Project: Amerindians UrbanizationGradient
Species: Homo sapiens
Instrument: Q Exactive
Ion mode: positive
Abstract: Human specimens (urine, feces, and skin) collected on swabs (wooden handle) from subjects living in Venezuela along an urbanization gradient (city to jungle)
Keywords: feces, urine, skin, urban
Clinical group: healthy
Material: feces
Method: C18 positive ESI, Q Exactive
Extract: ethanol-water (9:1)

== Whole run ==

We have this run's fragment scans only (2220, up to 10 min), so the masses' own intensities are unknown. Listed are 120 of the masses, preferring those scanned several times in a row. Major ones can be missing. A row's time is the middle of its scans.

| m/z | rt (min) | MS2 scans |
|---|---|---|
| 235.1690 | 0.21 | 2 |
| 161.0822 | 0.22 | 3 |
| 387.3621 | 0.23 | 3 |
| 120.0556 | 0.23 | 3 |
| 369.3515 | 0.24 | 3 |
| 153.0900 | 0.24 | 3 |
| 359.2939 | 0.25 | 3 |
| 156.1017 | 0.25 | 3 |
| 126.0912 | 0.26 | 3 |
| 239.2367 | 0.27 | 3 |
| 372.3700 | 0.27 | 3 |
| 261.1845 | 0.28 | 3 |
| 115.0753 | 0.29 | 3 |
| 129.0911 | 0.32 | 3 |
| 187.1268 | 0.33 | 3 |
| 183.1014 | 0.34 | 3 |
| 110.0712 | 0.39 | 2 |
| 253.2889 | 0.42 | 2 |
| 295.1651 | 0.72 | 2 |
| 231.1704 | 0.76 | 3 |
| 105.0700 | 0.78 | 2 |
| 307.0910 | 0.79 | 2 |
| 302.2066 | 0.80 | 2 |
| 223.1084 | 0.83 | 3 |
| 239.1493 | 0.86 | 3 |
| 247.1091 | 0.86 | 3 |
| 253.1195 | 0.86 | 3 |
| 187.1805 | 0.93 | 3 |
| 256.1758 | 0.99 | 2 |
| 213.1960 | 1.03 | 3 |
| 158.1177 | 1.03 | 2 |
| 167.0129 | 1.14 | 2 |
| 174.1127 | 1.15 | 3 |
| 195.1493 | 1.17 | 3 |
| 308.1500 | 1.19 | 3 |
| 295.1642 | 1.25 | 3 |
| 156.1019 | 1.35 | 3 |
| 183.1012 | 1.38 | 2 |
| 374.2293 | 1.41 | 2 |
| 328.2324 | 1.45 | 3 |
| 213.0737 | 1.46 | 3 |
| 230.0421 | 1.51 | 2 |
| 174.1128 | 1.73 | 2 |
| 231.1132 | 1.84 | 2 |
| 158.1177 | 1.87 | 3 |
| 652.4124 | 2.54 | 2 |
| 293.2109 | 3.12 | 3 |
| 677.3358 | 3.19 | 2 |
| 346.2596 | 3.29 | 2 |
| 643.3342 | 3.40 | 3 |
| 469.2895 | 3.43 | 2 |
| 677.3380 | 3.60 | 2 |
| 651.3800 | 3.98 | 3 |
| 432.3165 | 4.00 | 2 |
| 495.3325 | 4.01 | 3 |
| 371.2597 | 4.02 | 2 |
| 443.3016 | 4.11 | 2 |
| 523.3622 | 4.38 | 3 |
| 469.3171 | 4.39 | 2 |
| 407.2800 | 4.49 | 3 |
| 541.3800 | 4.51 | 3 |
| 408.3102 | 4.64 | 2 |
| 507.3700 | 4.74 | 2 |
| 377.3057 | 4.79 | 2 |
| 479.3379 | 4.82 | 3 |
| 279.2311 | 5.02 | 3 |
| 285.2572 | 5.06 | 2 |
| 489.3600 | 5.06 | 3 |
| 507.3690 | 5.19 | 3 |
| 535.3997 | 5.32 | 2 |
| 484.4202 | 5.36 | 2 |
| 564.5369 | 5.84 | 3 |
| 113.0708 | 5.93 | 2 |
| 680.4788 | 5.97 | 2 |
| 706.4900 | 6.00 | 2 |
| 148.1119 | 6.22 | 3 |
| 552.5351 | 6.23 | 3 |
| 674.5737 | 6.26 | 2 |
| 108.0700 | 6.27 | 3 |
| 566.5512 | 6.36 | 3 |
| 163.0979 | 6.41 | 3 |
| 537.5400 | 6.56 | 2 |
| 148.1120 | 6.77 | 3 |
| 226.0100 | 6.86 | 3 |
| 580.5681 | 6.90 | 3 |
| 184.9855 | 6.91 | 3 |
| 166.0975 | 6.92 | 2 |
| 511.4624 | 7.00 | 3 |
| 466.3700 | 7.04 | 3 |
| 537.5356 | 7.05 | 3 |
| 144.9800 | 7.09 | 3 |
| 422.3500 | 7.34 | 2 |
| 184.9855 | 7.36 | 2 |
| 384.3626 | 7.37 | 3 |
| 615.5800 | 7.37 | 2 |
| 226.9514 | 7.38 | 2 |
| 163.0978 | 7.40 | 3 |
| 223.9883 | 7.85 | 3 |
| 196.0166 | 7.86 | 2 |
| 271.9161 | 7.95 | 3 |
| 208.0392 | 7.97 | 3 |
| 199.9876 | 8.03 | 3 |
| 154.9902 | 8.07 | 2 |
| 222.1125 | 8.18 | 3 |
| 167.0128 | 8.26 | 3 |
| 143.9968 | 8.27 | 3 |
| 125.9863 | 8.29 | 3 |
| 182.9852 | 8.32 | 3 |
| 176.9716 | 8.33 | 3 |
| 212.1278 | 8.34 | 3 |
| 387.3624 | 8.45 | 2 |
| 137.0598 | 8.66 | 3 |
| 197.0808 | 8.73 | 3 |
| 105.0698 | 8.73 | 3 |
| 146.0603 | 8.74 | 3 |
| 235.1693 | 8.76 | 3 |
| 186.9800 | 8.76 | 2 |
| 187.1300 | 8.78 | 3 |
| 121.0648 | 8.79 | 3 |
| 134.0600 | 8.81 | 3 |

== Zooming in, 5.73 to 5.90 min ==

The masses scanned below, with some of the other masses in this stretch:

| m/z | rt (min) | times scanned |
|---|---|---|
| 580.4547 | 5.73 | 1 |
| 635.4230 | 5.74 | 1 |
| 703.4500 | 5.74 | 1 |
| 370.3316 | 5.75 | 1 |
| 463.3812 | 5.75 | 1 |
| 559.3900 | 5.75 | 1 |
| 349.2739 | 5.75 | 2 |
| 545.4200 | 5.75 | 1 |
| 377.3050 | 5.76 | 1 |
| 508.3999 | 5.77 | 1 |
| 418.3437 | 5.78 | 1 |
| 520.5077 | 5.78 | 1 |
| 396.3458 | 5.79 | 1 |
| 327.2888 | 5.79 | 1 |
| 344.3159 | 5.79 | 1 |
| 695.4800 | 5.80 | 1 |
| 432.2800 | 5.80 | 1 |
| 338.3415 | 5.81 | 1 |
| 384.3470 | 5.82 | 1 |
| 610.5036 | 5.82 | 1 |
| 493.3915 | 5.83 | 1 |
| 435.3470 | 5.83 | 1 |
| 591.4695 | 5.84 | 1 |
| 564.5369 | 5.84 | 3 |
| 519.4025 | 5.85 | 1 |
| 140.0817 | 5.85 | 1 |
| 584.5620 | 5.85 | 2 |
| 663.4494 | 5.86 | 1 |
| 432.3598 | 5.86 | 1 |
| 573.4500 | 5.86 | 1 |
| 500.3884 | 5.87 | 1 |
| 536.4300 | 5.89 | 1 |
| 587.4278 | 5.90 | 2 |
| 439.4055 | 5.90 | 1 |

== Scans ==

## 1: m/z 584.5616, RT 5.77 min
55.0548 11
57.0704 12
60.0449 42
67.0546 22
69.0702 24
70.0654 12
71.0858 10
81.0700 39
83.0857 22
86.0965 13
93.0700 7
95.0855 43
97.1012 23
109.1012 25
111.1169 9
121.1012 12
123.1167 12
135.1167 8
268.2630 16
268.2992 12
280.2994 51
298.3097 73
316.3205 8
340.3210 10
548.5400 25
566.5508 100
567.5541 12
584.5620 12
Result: Ion C36H74NO4+, likely [M+H]+ of C36H73NO4; structure open. (p = 0.98). Likely class: Sphingolipids.
Peaks: 55.0548: C4H7+; 57.0704: C4H9+; 60.0449: C2H6NO+; 67.0546: C5H7+; 69.0702: C5H9+; 70.0654: C4H8N+; 71.0858: C5H11+; 81.0700: C6H9+; 83.0857: C6H11+; 86.0965: C5H12N+; 93.0700: C7H9+; 95.0855: C7H11+; 97.1012: C7H13+; 109.1012: C8H13+; 111.1169: C8H15+; 123.1167: C9H15+; 135.1167: C10H15+; 268.2630: C17H34NO+; 268.2992: C18H38N+; 280.2994: C19H38N+; 298.3097: C19H40NO+; 316.3205: C19H42NO2+; 340.3210: C21H42NO2+; 548.5400: C36H70NO2+; 566.5508: C36H72NO3+; 584.5620: C36H74NO4+ precursor

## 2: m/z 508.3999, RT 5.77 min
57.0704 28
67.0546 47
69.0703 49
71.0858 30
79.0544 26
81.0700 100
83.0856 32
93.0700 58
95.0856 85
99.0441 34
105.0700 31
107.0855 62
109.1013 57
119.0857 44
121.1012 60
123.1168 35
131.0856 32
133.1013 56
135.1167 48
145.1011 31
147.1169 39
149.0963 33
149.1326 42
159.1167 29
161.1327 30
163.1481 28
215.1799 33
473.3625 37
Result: Ion C30H54NO5+, likely [M+NH4]+ of C30H50O5; structure open. (p = 0.91).
Peaks: 57.0704: C4H9+; 67.0546: C5H7+; 69.0703: C5H9+; 71.0858: C5H11+; 79.0544: C6H7+; 81.0700: C6H9+; 83.0856: C6H11+; 93.0700: C7H9+; 95.0856: C7H11+; 99.0441: C5H7O2+; 105.0700: C8H9+; 107.0855: C8H11+; 109.1013: C8H13+; 119.0857: C9H11+; 123.1168: C9H15+; 131.0856: C10H11+; 133.1013: C10H13+; 135.1167: C10H15+; 145.1011: C11H13+; 147.1169: C11H15+; 149.0963: C10H13O+; 149.1326: C11H17+; 159.1167: C12H15+; 161.1327: C12H17+; 163.1481: C12H19+; 215.1799: C16H23+; 473.3625: C30H49O4+

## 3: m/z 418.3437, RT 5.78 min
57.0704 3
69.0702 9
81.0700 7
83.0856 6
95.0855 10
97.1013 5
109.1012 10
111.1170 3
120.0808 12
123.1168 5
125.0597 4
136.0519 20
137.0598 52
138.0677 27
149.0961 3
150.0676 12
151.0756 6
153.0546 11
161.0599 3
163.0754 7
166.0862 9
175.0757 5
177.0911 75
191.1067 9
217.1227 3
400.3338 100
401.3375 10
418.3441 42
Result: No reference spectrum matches. Ranked ion formulas (unconfirmed): C25H44N3O2+, score 0.32; C23H49NO3P+, score 0.13. Losses from the precursor: H2O to 400.3338. By mass alone: 123.1168 C9H15+, 120.0808 C8H10N+, 109.1012 C8H13+, 95.0855 C7H11+, 83.0856 C6H11+, 81.0700 C6H9+, 69.0702 C5H9+.

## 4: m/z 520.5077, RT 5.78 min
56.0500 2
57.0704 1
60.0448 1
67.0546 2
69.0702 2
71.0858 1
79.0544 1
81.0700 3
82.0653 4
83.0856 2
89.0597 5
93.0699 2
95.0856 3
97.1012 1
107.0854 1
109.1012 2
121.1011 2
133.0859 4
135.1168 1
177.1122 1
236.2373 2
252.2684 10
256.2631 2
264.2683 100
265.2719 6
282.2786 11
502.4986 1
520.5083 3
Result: ceramide; Cer 18:1;O2/16:0; C34H67NO3; [M+H-H2O]+. Double-bond positions are not determined.
Peaks: 82.0653: C5H8N+; 252.2684: C17H34N+; 264.2683: C18H34N+; 282.2786: C18H36NO+; 520.5083: C34H66NO2+ precursor

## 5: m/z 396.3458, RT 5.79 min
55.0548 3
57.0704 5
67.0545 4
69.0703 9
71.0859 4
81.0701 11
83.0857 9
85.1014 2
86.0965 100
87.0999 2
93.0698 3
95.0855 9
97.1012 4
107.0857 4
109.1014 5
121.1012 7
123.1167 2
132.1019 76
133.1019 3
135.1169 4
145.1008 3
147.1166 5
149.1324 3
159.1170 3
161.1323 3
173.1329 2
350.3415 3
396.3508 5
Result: Ion C24H46NO3+, likely [M+H]+ of C24H45NO3; structure open. (p = 0.94).
Peaks: 57.0704: C4H9+; 67.0545: C5H7+; 69.0703: C5H9+; 71.0859: C5H11+; 81.0701: C6H9+; 83.0857: C6H11+; 86.0965: C5H12N+; 95.0855: C7H11+; 107.0857: C8H11+; 109.1014: C8H13+; 132.1019: C6H14NO2+; 135.1169: C10H15+; 147.1166: C11H15+; 396.3508: C24H46NO3+ precursor

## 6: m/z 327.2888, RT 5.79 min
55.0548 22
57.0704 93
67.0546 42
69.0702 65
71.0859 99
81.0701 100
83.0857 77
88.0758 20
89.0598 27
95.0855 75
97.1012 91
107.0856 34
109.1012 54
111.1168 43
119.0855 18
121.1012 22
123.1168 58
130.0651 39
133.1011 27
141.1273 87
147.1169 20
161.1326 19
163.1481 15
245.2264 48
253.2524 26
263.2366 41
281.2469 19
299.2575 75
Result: Ion C20H39O3+, likely [M+H]+ of C20H38O3; structure open. (p = 0.96).
Peaks: 55.0548: C4H7+; 57.0704: C4H9+; 67.0546: C5H7+; 69.0702: C5H9+; 71.0859: C5H11+; 81.0701: C6H9+; 83.0857: C6H11+; 95.0855: C7H11+; 97.1012: C7H13+; 107.0856: C8H11+; 109.1012: C8H13+; 111.1168: C8H15+; 119.0855: C9H11+; 123.1168: C9H15+; 133.1011: C10H13+; 141.1273: C9H17O+; 147.1169: C11H15+; 161.1326: C12H17+; 163.1481: C12H19+; 245.2264: C18H29+; 253.2524: C17H33O+; 263.2366: C18H31O+; 281.2469: C18H33O2+; 299.2575: C18H35O3+
Ranked candidates for C20H38O3 [M+H]+: ethyl 10-oxooctadecanoate, CCCCCCCCC(=O)CCCCCCCCC(=O)OCC 0.24; none of these 0.76

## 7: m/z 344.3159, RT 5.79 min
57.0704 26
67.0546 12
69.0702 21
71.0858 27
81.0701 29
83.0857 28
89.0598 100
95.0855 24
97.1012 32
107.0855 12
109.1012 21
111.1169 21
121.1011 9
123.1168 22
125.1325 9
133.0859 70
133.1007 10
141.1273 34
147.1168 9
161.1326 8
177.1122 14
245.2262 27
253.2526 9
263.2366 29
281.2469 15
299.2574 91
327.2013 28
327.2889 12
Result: Appears at about the same time as scan 6, and the two masses fit one molecule, C20H38O3, as [M+H]+ there and [M+NH4]+ here. So this ion is probably C20H42NO3+.
Peaks: 57.0704: C4H9+; 67.0546: C5H7+; 69.0702: C5H9+; 71.0858: C5H11+; 81.0701: C6H9+; 83.0857: C6H11+; 95.0855: C7H11+; 97.1012: C7H13+; 107.0855: C8H11+; 109.1012: C8H13+; 111.1169: C8H15+; 123.1168: C9H15+; 125.1325: C9H17+; 133.1007: C10H13+; 141.1273: C9H17O+; 147.1168: C11H15+; 161.1326: C12H17+; 245.2262: C18H29+; 253.2526: C17H33O+; 263.2366: C18H31O+; 281.2469: C18H33O2+; 299.2574: C18H35O3+; 327.2889: C20H39O3+

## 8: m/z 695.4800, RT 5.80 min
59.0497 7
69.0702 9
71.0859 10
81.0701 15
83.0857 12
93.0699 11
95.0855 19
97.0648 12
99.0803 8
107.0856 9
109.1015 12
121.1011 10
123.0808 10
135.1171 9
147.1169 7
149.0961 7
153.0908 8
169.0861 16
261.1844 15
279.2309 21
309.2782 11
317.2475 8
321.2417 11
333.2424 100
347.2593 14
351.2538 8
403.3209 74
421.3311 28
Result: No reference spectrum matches. No confident formula. By mass alone: 147.1169 C11H15+, 135.1171 C10H15+, 109.1015 C8H13+, 107.0856 C8H11+, 95.0855 C7H11+, 93.0699 C7H9+, 83.0857 C6H11+, 81.0701 C6H9+, 71.0859 C5H11+, 69.0702 C5H9+, 59.0497 C3H7O+.

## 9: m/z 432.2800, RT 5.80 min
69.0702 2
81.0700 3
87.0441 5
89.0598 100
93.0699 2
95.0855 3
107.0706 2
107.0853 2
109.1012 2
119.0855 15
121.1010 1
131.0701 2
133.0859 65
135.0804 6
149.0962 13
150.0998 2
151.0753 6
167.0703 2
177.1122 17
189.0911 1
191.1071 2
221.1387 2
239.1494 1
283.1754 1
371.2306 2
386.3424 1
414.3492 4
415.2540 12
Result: Likely Nonaethylene glycol, OCCOCCOCCOCCOCCOCCOCCOCCOCCO (C18H38O10, [M+NH4]+). (p = 0.85).
Peaks: 87.0441: C4H7O2+; 89.0598: C4H9O2+ (piece *CCOCCO); 119.0855: C9H11+; 133.0859: C6H13O3+ (piece *CCOCCOCCO); 135.0804: C9H11O+; 149.0962: C10H13O+; 151.0753: C9H11O2+; 177.1122: C8H17O4+ (piece *CCOCCOCCOCCO); 415.2540: C18H39O10+
Ranked candidates for C18H38O10 [M+NH4]+: Nonaethylene glycol, OCCOCCOCCOCCOCCOCCOCCOCCOCCO 0.85; none of these 0.15

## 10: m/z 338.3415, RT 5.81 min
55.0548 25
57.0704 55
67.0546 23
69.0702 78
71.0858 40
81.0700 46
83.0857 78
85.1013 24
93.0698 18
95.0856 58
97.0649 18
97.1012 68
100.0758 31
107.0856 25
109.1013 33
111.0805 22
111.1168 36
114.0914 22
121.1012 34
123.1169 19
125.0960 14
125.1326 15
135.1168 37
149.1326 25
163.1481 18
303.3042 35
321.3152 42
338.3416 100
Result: The ion is C22H44NO+. (p = 1.00). Likely class: Fatty Acyls.
Peaks: 55.0548: C4H7+; 57.0704: C4H9+; 67.0546: C5H7+; 69.0702: C5H9+; 71.0858: C5H11+; 81.0700: C6H9+; 83.0857: C6H11+; 85.1013: C6H13+; 93.0698: C7H9+; 95.0856: C7H11+; 97.0649: C6H9O+; 97.1012: C7H13+; 100.0758: C5H10NO+; 107.0856: C8H11+; 109.1013: C8H13+; 111.0805: C7H11O+; 111.1168: C8H15+; 114.0914: C6H12NO+; 123.1169: C9H15+; 125.0960: C8H13O+; 125.1326: C9H17+; 135.1168: C10H15+; 149.1326: C11H17+; 163.1481: C12H19+; 303.3042: C22H39+; 321.3152: C22H41O+; 338.3416: C22H44NO+ precursor

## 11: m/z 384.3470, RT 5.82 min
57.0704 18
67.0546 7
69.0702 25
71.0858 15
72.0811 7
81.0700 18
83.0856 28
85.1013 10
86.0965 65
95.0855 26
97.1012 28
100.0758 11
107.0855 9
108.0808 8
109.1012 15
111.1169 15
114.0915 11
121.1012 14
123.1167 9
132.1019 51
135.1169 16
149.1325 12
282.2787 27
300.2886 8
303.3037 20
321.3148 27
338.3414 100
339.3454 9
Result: Ion C23H46NO3+, likely [M+H]+ of C23H45NO3; structure open. (p = 0.94).
Peaks: 57.0704: C4H9+; 67.0546: C5H7+; 69.0702: C5H9+; 71.0858: C5H11+; 72.0811: C4H10N+; 81.0700: C6H9+; 83.0856: C6H11+; 85.1013: C6H13+; 86.0965: C5H12N+; 95.0855: C7H11+; 97.1012: C7H13+; 100.0758: C5H10NO+; 107.0855: C8H11+; 108.0808: C7H10N+; 109.1012: C8H13+; 111.1169: C8H15+; 114.0915: C6H12NO+; 123.1167: C9H15+; 132.1019: C6H14NO2+; 135.1169: C10H15+; 149.1325: C11H17+; 282.2787: C18H36NO+; 300.2886: C18H38NO2+; 303.3037: C22H39+; 321.3148: C22H41O+; 338.3414: C22H44NO+
Ranked candidates for C23H45NO3 [M+H]+: 2-(heptadecanoylamino)-4-methylpentanoic acid, CCCCCCCCCCCCCCCCC(=O)NC(CC(C)C)C(=O)O (in silico) 0.06; N-Stearoyl valine, CCCCCCCCCCCCCCCCCC(=O)NC(C(=O)O)C(C)C 0.05; 23-amino-23-oxotricosanoic acid, NC(=O)CCCCCCCCCCCCCCCCCCCCCC(=O)O 0.03; none of these 0.86

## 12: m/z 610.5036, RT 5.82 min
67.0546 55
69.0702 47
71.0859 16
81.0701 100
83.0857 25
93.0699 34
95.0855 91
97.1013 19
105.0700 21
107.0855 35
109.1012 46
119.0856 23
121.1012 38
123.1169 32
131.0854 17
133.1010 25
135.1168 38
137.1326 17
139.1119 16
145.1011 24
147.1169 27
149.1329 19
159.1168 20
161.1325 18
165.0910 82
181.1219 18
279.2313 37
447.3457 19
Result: A weak lead: FA 36:4;O4, C36H64O6, [M+NH4]+. (p = 0.50).
Peaks: 67.0546: C5H7+; 69.0702: C5H9+; 71.0859: C5H11+; 81.0701: C6H9+; 83.0857: C6H11+; 93.0699: C7H9+; 95.0855: C7H11+; 97.1013: C7H13+; 105.0700: C8H9+; 107.0855: C8H11+; 109.1012: C8H13+; 119.0856: C9H11+; 123.1169: C9H15+; 131.0854: C10H11+; 133.1010: C10H13+; 135.1168: C10H15+; 137.1326: C10H17+; 139.1119: C9H15O+; 145.1011: C11H13+; 147.1169: C11H15+; 149.1329: C11H17+; 159.1168: C12H15+; 161.1325: C12H17+; 165.0910: C10H13O2+; 181.1219: C11H17O2+; 279.2313: C18H31O2+

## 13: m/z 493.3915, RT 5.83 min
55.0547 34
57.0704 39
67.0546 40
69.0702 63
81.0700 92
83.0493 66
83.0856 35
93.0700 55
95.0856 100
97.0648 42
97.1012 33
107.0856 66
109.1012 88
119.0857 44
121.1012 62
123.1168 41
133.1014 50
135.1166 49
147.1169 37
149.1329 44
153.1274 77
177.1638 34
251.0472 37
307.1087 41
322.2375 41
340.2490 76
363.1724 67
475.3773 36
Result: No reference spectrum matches. Ranked ion formulas (unconfirmed): C30H53O5+, score 0.51. Assuming C30H53O5+: fragment formulas: 475.3773 C30H51O4+, 177.1638 C13H21+, 153.1274 C10H17O+, 149.1329 C11H17+, 147.1169 C11H15+, 135.1166 C10H15+, 133.1014 C10H13+, 123.1168 C9H15+, 119.0857 C9H11+, 109.1012 C8H13+, 107.0856 C8H11+, 97.1012 C7H13+, 97.0648 C6H9O+, 95.0856 C7H11+, 93.0700 C7H9+, 83.0856 C6H11+, 83.0493 C5H7O+, 81.0700 C6H9+, 69.0702 C5H9+, 67.0546 C5H7+, 57.0704 C4H9+, 55.0547 C4H7+.

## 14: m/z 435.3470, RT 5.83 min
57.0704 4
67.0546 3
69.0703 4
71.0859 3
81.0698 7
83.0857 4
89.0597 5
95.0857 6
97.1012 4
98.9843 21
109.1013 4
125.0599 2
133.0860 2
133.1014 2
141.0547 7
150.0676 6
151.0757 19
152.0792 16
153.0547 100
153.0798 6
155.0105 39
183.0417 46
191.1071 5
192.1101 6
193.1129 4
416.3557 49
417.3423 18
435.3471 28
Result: The ion is C27H47O4+. A better scan would help confirm this.

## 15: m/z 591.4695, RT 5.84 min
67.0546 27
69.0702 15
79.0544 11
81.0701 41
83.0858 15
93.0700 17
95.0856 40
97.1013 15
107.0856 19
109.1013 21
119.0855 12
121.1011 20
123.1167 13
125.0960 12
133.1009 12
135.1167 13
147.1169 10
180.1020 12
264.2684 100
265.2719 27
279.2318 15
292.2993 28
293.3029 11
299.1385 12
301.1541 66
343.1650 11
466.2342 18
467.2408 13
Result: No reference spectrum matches. No confident formula. By mass alone: 147.1169 C11H15+, 135.1167 C10H15+, 133.1009 C10H13+, 123.1167 C9H15+, 119.0855 C9H11+, 109.1013 C8H13+, 107.0856 C8H11+, 97.1013 C7H13+, 95.0856 C7H11+, 93.0700 C7H9+, 83.0858 C6H11+, 81.0701 C6H9+, 79.0544 C6H7+, 69.0702 C5H9+, 67.0546 C5H7+.

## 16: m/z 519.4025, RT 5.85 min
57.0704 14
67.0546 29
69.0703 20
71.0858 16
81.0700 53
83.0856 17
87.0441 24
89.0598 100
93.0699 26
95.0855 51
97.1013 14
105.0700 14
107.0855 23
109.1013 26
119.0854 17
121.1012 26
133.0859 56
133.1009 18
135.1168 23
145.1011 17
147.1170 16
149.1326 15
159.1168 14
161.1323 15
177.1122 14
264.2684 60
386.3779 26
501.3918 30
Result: Ion formula probably C32H55O5+. (p = 0.61).
Peaks: 57.0704: C4H9+; 67.0546: C5H7+; 69.0703: C5H9+; 71.0858: C5H11+; 81.0700: C6H9+; 83.0856: C6H11+; 87.0441: C4H7O2+; 93.0699: C7H9+; 95.0855: C7H11+; 97.1013: C7H13+; 105.0700: C8H9+; 107.0855: C8H11+; 109.1013: C8H13+; 119.0854: C9H11+; 133.1009: C10H13+; 135.1168: C10H15+; 145.1011: C11H13+; 147.1170: C11H15+; 149.1326: C11H17+; 159.1168: C12H15+; 161.1323: C12H17+; 501.3918: C32H53O4+

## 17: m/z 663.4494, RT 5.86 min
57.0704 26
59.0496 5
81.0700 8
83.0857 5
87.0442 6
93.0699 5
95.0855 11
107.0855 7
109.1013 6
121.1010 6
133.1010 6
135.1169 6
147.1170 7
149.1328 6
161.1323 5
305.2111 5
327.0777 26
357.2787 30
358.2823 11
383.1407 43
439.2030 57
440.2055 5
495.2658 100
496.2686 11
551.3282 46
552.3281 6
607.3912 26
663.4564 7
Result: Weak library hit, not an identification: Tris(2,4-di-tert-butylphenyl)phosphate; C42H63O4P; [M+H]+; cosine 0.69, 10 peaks. No confident formula. By mass alone: 149.1328 C11H17+, 147.1170 C11H15+, 135.1169 C10H15+, 133.1010 C10H13+, 109.1013 C8H13+, 107.0855 C8H11+, 95.0855 C7H11+, 93.0699 C7H9+, 87.0442 C4H7O2+, 83.0857 C6H11+, 81.0700 C6H9+, 57.0704 C4H9+.

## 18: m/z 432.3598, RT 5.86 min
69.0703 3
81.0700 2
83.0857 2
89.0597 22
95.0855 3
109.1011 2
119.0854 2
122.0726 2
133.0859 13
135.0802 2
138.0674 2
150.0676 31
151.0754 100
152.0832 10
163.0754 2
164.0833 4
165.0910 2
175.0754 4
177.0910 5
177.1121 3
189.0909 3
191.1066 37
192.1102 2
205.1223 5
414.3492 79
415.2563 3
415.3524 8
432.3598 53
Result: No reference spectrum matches. No confident formula. Losses from the precursor: H2O to 414.3492. By mass alone: 89.0597 C4H9O2+. Possible markers: 89.0597 (polyethylene glycol unit).

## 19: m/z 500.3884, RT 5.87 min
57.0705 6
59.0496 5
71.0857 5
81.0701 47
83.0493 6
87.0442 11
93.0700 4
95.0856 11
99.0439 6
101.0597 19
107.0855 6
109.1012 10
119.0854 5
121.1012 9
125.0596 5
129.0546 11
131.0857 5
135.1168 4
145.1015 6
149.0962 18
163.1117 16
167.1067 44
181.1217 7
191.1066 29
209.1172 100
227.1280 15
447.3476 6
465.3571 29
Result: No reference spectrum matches. No confident formula. By mass alone: 145.1015 C11H13+, 131.0857 C10H11+, 119.0854 C9H11+, 109.1012 C8H13+, 107.0855 C8H11+, 95.0856 C7H11+, 87.0442 C4H7O2+, 81.0701 C6H9+, 57.0705 C4H9+.

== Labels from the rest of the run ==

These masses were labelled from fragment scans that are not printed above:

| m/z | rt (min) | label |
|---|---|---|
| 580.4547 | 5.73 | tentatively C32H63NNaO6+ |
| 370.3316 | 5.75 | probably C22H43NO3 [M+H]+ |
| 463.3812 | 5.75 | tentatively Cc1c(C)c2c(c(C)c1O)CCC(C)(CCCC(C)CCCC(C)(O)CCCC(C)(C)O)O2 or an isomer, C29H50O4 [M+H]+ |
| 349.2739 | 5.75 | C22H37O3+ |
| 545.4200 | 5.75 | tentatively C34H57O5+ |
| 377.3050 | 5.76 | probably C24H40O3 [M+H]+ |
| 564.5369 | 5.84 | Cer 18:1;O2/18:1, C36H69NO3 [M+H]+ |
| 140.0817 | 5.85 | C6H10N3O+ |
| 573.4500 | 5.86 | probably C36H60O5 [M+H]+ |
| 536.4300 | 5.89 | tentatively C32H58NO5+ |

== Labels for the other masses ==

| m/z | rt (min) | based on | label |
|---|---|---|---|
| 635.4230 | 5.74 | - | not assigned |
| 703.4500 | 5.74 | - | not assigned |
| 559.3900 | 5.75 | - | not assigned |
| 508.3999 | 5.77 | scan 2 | probably C30H50O5 [M+NH4]+ |
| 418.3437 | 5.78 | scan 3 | not assigned |
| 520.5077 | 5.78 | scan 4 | Cer 18:1;O2/16:0, C34H67NO3 [M+H-H2O]+ |
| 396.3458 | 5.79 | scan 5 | probably C24H45NO3 [M+H]+ |
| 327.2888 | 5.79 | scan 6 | probably C20H38O3 [M+H]+ |
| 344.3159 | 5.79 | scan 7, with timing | probably [M+NH4]+ of the molecule that gives 327.2888 (C20H38O3) |
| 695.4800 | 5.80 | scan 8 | not assigned |
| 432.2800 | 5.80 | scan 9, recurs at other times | likely Nonaethylene glycol, C18H38O10 [M+NH4]+, usually a lab contaminant (perhaps background, or a peak's tail) |
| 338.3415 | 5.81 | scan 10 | C22H44NO+ |
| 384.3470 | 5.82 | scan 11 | probably C23H45NO3 [M+H]+ |
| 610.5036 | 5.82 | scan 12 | tentatively FA 36:4;O4, C36H64O6 [M+NH4]+ |
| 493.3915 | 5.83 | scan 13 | not assigned |
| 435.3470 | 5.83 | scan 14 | probably C27H47O4+ |
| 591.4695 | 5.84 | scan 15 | not assigned |
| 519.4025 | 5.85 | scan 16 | tentatively C32H55O5+ |
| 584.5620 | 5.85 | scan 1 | probably C36H73NO4 [M+H]+ |
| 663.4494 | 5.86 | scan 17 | not assigned |
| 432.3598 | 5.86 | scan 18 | not assigned |
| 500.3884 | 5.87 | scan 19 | not assigned |
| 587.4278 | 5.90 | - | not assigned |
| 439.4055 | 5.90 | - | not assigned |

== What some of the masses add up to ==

- At 5.79 min, 2 masses probably come from one molecule, C20H38O3: 327.2888 [M+H]+ and 344.3159 [M+NH4]+.